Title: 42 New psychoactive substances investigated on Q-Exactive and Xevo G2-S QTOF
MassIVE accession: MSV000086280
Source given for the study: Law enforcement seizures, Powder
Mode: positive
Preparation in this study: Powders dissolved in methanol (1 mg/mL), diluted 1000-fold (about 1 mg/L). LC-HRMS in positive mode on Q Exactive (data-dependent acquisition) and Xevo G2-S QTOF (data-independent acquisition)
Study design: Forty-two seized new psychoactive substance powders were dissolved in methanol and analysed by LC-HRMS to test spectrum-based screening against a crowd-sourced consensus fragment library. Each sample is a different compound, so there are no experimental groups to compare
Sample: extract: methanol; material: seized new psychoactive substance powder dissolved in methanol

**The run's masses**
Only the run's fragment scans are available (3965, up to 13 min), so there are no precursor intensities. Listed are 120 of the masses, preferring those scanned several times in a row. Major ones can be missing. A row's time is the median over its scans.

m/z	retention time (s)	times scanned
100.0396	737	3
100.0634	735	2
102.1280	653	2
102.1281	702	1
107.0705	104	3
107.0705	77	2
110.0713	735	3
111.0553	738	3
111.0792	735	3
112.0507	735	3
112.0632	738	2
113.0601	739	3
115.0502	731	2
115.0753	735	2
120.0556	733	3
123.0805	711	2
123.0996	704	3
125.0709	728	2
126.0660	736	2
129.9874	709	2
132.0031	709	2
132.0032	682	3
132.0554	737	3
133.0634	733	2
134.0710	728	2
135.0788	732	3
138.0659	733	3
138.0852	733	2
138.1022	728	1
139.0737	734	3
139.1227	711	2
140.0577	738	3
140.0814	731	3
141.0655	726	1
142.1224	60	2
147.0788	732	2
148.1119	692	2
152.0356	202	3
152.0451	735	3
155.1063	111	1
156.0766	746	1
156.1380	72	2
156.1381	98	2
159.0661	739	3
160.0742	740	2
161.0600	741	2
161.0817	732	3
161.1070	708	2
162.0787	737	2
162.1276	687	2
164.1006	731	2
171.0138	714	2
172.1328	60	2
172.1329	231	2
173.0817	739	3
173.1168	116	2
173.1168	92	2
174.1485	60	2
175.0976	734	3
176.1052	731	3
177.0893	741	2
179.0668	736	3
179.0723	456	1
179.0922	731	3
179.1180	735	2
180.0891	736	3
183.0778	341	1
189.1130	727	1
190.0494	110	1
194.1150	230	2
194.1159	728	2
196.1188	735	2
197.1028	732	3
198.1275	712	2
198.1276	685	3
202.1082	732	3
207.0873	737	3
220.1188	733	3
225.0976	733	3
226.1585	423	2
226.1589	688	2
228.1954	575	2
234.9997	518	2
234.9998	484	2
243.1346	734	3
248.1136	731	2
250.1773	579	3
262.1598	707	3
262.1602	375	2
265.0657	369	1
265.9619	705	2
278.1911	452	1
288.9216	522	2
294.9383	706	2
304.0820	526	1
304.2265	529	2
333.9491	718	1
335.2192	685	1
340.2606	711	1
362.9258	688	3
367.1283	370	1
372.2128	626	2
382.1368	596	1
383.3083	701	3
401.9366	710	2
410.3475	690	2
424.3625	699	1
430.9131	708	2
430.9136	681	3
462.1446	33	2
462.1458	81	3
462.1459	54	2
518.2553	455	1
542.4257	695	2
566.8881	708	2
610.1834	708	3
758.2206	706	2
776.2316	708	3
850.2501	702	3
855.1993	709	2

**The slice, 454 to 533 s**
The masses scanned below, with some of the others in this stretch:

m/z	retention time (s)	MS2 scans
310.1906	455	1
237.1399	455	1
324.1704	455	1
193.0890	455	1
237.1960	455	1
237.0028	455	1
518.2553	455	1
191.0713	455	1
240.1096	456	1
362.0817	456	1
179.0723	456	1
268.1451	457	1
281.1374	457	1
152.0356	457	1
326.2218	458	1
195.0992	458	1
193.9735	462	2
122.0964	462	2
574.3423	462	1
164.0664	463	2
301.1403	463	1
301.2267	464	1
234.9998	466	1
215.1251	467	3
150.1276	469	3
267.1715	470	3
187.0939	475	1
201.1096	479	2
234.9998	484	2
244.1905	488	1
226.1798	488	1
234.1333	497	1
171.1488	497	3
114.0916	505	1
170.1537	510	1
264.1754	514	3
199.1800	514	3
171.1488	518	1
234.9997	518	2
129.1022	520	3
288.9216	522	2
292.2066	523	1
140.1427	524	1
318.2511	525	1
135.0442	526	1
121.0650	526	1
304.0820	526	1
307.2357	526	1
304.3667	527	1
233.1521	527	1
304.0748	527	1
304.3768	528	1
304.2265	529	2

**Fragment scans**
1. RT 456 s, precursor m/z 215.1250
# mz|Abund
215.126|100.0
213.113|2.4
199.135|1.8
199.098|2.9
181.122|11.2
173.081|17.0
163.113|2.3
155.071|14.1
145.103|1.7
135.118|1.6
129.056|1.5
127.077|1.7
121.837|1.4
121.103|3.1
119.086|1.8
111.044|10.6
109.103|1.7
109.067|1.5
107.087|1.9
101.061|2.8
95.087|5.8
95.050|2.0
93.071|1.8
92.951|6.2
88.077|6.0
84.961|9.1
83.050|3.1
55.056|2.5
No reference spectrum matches. No formula scored well. By mass alone: 109.067 C7H9O+.

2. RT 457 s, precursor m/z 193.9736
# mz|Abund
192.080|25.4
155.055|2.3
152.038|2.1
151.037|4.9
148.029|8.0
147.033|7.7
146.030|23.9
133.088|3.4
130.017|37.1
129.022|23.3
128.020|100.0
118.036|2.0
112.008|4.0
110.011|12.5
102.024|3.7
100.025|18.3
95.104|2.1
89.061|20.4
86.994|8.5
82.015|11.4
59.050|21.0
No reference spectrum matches. No formula scored well.

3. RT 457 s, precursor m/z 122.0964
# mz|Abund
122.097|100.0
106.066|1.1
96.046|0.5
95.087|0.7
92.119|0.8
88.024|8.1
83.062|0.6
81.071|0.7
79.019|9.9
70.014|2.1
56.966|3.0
Composition C8H12N+; not identified further. A better scan would help confirm this.

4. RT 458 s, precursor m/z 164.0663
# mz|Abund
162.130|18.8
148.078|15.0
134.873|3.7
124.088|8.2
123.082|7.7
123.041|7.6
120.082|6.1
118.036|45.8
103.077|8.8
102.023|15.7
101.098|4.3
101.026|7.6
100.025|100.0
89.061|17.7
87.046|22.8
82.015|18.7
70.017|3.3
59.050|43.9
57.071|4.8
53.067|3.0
Probably not a sample metabolite as such: magnesium adduct ion, MgC6H10N3O+. A better scan would help confirm this.

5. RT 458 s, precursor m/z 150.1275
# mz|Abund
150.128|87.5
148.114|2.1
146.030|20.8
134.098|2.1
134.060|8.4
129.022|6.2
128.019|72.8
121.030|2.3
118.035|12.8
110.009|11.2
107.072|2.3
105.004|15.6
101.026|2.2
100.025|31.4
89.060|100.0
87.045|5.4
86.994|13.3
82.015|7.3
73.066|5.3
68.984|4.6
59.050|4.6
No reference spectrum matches. No formula scored well.

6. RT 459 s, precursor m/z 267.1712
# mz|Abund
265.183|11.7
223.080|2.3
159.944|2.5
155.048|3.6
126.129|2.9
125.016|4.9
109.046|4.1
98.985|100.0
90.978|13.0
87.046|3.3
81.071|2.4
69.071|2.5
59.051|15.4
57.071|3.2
Tentatively Tributyl phosphate, CCCCOP(=O)(OCCCC)OCCCC (C12H27O4P, [M+H]+). Likely class: Organic phosphoric acids and derivatives.
Possible structures for C12H27O4P [M+H]+ (probability):
Tributyl phosphate, CCCCOP(=O)(OCCCC)OCCCC: 0.62
Triisobutyl phosphate, CC(C)COP(=O)(OCC(C)C)OCC(C)C: 0.06
other: 0.32
Assigned peaks:
98.985 H4O4P+
59.051 C3H7O+

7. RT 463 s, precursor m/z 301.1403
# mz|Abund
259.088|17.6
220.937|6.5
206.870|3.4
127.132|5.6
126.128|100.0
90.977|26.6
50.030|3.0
Composition C16H22NaO4+; not identified further. This ion alone may not settle the call. Some main peaks are unassigned, so the spectrum may be mixed.

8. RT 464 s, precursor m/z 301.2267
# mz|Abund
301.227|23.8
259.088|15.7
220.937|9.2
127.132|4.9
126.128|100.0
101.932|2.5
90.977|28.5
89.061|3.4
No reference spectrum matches. Formula candidates: C19H29N2O+, score 0.14. By mass alone: 126.128 C8H16N+.

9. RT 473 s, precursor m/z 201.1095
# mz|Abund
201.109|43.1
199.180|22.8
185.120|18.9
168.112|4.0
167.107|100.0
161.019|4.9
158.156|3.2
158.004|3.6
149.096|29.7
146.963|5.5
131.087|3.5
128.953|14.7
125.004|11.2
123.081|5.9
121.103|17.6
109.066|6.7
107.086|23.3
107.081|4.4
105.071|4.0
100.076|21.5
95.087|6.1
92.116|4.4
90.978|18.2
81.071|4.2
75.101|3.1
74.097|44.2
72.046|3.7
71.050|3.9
Ion formula probably C8H18NaO4+. This ion alone may not settle the call. Some main peaks are unassigned, so the spectrum may be mixed.

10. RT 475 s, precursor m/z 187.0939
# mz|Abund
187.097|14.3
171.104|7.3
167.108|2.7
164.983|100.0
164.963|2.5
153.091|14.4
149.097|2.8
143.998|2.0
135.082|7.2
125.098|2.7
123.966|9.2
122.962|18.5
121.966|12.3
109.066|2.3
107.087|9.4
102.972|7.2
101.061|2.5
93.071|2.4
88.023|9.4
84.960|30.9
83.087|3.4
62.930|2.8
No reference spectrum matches. No formula scored well.

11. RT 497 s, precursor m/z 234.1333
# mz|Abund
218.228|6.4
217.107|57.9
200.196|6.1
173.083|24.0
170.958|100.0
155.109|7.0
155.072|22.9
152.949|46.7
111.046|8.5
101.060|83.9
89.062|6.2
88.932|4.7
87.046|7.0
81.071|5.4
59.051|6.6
Composition C10H20NO5+; not identified further.
Assigned peaks:
217.107 C10H17O5+ (NH3 lost)
173.083 C8H13O4+ (C2H7NO lost)
155.072 C8H11O3+
111.046 C6H7O2+
101.060 C5H9O2+
87.046 C4H7O2+
81.071 C6H9+
59.051 C3H7O+

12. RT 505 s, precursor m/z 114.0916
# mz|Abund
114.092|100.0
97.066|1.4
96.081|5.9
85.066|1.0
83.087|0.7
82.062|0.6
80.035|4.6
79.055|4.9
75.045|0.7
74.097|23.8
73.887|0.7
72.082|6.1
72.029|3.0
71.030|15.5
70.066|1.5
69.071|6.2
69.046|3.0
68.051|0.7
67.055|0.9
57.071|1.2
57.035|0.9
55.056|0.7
Likely formula C6H11NO ([M+H]+, ion C6H12NO+).
Possible structures for C6H11NO [M+H]+ (probability):
Caprolactam, OC1=NCCCCC1: 0.39
azepan-4-one, O=C1CCCNCC1: 0.03
2-Acetylpyrrolidine, CC(=O)C1CCCN1: 0.03
other: 0.55
Assigned peaks:
114.092 C6H12NO+ precursor
97.066 C6H9O+ (NH3 lost)
96.081 C6H10N+ (H2O lost)
85.066 C5H9O+ (CH3N lost)
79.055 C6H7+ (H2O + NH3 lost)
72.082 C4H10N+ (C2H2O lost)
70.066 C4H8N+ (C2H4O lost)
69.071 C5H9+ (CH3NO lost)
57.071 C4H9+ (C2H3NO lost)

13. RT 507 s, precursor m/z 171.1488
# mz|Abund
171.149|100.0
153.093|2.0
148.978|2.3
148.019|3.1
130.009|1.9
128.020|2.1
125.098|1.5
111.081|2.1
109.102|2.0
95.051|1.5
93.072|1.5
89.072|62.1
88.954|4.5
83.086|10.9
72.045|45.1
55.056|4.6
Likely formula C9H18N2O ([M+H]+, ion C9H19N2O+).
Possible structures for C9H18N2O [M+H]+ (probability):
3-Cyclohexyl-1,1-dimethylurea, CN(C)C(=O)NC1CCCCC1: 0.49
other: 0.51
Assigned peaks:
171.149 C9H19N2O+ precursor
89.072 C3H9N2O+ (C6H10 lost)
83.086 C6H11+ (C3H8N2O lost)
72.045 C3H6NO+ (C6H13N lost)
55.056 C4H7+

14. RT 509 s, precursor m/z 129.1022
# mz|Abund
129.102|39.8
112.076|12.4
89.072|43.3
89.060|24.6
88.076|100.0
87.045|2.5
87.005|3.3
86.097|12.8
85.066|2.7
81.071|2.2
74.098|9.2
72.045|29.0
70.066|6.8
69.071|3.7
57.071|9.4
Composition C6H13N2O+; not identified further.
Assigned peaks:
129.102 C6H13N2O+ precursor
112.076 C6H10NO+ (NH3 lost)
89.072 C3H9N2O+ (C3H4 lost)
88.076 C4H10NO+ (C2H3N lost)
86.097 C5H12N+ (HNCO lost)
74.098 C4H12N+ (C2HNO lost)
72.045 C3H6NO+ (C3H7N lost)
70.066 C4H8N+ (C2H5NO lost)
57.071 C4H9+ (C2H4N2O lost)

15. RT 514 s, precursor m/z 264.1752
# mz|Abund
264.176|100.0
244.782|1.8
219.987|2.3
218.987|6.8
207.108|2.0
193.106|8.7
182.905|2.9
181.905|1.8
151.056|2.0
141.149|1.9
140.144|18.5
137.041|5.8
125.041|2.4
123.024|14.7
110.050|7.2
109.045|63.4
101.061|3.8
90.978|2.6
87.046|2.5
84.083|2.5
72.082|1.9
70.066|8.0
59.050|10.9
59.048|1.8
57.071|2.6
Likely formula C16H22FNO ([M+H]+, ion C16H23FNO+). Likely class: Organooxygen compounds.
Possible structures for C16H22FNO [M+H]+ (probability):
1-(4-fluorophenyl)-2-pyrrolidin-1-ylhexan-1-one, CCCCC(C(=O)c1ccc(F)cc1)N1CCCC1: 0.45
other: 0.55
Assigned peaks:
264.176 C16H23FNO+ precursor
140.144 C9H18N+
137.041 C8H6FO+
109.045 C7H6F+
70.066 C4H8N+
59.050 C3H7O+
57.071 C4H9+

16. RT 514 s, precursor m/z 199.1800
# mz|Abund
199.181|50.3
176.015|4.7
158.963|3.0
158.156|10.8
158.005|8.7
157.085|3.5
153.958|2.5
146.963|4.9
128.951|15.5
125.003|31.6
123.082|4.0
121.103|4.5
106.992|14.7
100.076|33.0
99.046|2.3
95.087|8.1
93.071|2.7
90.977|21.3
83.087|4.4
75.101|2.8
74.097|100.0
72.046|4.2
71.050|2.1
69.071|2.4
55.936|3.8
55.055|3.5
Likely formula C11H22N2O ([M+H]+, ion C11H23N2O+). Likely class: Organic carbonic acids and derivatives.
Possible structures for C11H22N2O [M+H]+ (probability):
3-cyclohexyl-1,1-diethylurea, CCN(CC)C(=O)NC1CCCCC1: 0.36
other: 0.64
Assigned peaks:
199.181 C11H23N2O+ precursor
158.156 C9H20NO+ (C2H3N lost)
121.103 C9H13+
100.076 C5H10NO+ (C6H13N lost)
95.087 C7H11+
83.087 C6H11+
74.097 C4H12N+
72.046 C3H6NO+

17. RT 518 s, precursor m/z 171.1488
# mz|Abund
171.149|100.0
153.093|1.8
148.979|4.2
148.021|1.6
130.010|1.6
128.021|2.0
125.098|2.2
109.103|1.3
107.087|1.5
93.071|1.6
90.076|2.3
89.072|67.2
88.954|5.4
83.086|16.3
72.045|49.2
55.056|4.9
Likely formula C9H18N2O ([M+H]+, ion C9H19N2O+).
Possible structures for C9H18N2O [M+H]+ (probability):
3-Cyclohexyl-1,1-dimethylurea, CN(C)C(=O)NC1CCCCC1: 0.50
other: 0.50
Assigned peaks:
171.149 C9H19N2O+ precursor
89.072 C3H9N2O+ (C6H10 lost)
83.086 C6H11+ (C3H8N2O lost)
72.045 C3H6NO+ (C6H13N lost)
55.056 C4H7+

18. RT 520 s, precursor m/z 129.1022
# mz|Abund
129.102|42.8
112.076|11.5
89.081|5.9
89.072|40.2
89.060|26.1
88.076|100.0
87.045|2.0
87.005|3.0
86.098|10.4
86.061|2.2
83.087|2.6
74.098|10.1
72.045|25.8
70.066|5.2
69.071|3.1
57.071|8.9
Composition C6H13N2O+; not identified further.
Assigned peaks:
129.102 C6H13N2O+ precursor
112.076 C6H10NO+ (NH3 lost)
89.072 C3H9N2O+ (C3H4 lost)
88.076 C4H10NO+ (C2H3N lost)
86.098 C5H12N+ (HNCO lost)
74.098 C4H12N+ (C2HNO lost)
72.045 C3H6NO+ (C3H7N lost)
70.066 C4H8N+ (C2H5NO lost)
57.071 C4H9+ (C2H4N2O lost)

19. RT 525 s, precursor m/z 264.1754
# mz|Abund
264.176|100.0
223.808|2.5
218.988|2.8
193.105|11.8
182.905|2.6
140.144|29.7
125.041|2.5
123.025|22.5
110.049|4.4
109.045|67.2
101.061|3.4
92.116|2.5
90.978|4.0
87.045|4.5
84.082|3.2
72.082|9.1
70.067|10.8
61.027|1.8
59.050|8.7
Likely formula C16H22FNO ([M+H]+, ion C16H23FNO+). Likely class: Organooxygen compounds.
Possible structures for C16H22FNO [M+H]+ (probability):
1-(4-fluorophenyl)-2-pyrrolidin-1-ylhexan-1-one, CCCCC(C(=O)c1ccc(F)cc1)N1CCCC1: 0.45
other: 0.55
Assigned peaks:
264.176 C16H23FNO+ precursor
140.144 C9H18N+
109.045 C7H6F+
84.082 C5H10N+
72.082 C4H10N+
70.067 C4H8N+
59.050 C3H7O+

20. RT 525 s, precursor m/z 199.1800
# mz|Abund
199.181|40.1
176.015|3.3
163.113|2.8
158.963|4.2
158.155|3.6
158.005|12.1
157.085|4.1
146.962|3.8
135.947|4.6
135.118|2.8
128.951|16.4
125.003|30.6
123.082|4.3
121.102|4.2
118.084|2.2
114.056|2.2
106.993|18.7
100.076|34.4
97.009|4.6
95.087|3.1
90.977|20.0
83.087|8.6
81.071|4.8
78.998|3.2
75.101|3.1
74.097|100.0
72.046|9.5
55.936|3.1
Likely formula C11H22N2O ([M+H]+, ion C11H23N2O+). Likely class: Organic carbonic acids and derivatives.
Possible structures for C11H22N2O [M+H]+ (probability):
3-cyclohexyl-1,1-diethylurea, CCN(CC)C(=O)NC1CCCCC1: 0.36
other: 0.64
Assigned peaks:
199.181 C11H23N2O+ precursor
121.102 C9H13+
100.076 C5H10NO+ (C6H13N lost)
83.087 C6H11+
81.071 C6H9+
74.097 C4H12N+
72.046 C3H6NO+

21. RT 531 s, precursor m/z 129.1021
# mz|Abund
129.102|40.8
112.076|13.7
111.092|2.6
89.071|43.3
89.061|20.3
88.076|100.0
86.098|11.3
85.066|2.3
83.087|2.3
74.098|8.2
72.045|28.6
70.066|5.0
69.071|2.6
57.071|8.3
Composition C6H13N2O+; not identified further.
Assigned peaks:
129.102 C6H13N2O+ precursor
112.076 C6H10NO+ (NH3 lost)
89.071 C3H9N2O+ (C3H4 lost)
88.076 C4H10NO+ (C2H3N lost)
86.098 C5H12N+ (HNCO lost)
74.098 C4H12N+ (C2HNO lost)
72.045 C3H6NO+ (C3H7N lost)
70.066 C4H8N+ (C2H5NO lost)
57.071 C4H9+ (C2H4N2O lost)

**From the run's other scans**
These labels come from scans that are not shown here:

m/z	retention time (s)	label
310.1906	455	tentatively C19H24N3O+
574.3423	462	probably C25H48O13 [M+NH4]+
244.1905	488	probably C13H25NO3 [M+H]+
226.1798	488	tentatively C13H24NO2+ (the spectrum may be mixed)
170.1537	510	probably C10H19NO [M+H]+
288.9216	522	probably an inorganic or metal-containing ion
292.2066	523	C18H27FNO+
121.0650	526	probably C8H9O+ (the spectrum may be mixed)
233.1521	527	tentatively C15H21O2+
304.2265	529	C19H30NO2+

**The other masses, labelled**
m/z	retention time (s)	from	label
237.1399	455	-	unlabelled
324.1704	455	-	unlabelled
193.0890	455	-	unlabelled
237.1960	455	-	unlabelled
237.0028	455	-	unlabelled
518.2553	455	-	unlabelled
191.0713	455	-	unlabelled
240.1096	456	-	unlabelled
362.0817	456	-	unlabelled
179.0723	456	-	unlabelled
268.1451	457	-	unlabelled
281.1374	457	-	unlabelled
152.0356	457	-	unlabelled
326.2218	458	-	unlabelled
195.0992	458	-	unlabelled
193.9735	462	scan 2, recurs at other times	unlabelled (perhaps background, or a peak's tail)
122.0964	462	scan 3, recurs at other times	probably C8H12N+ (perhaps background, or a peak's tail)
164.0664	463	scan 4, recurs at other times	probably a magnesium adduct ion (perhaps background, or a peak's tail)
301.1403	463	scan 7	probably C16H22NaO4+ (the spectrum may be mixed)
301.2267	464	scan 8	unlabelled
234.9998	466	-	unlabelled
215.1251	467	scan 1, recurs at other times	unlabelled (perhaps background, or a peak's tail)
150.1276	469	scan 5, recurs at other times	unlabelled (perhaps background, or a peak's tail)
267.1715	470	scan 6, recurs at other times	tentatively Tributyl phosphate, C12H27O4P [M+H]+, usually a lab contaminant (perhaps background, or a peak's tail)
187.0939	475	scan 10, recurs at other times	unlabelled (perhaps background, or a peak's tail)
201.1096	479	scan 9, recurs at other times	tentatively C8H18NaO4+ (the spectrum may be mixed) (perhaps background, or a peak's tail)
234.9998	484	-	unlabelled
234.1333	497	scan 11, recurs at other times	C10H20NO5+ (perhaps background, or a peak's tail)
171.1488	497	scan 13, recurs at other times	probably C9H18N2O [M+H]+ (perhaps background, or a peak's tail)
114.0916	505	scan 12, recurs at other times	probably C6H11NO [M+H]+ (perhaps background, or a peak's tail)
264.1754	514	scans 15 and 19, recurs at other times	probably C16H22FNO [M+H]+ (perhaps background, or a peak's tail)
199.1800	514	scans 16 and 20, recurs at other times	probably C11H22N2O [M+H]+ (perhaps background, or a peak's tail)
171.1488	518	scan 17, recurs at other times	probably C9H18N2O [M+H]+ (perhaps background, or a peak's tail)
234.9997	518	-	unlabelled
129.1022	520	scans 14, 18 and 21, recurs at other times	C6H13N2O+ (perhaps background, or a peak's tail)
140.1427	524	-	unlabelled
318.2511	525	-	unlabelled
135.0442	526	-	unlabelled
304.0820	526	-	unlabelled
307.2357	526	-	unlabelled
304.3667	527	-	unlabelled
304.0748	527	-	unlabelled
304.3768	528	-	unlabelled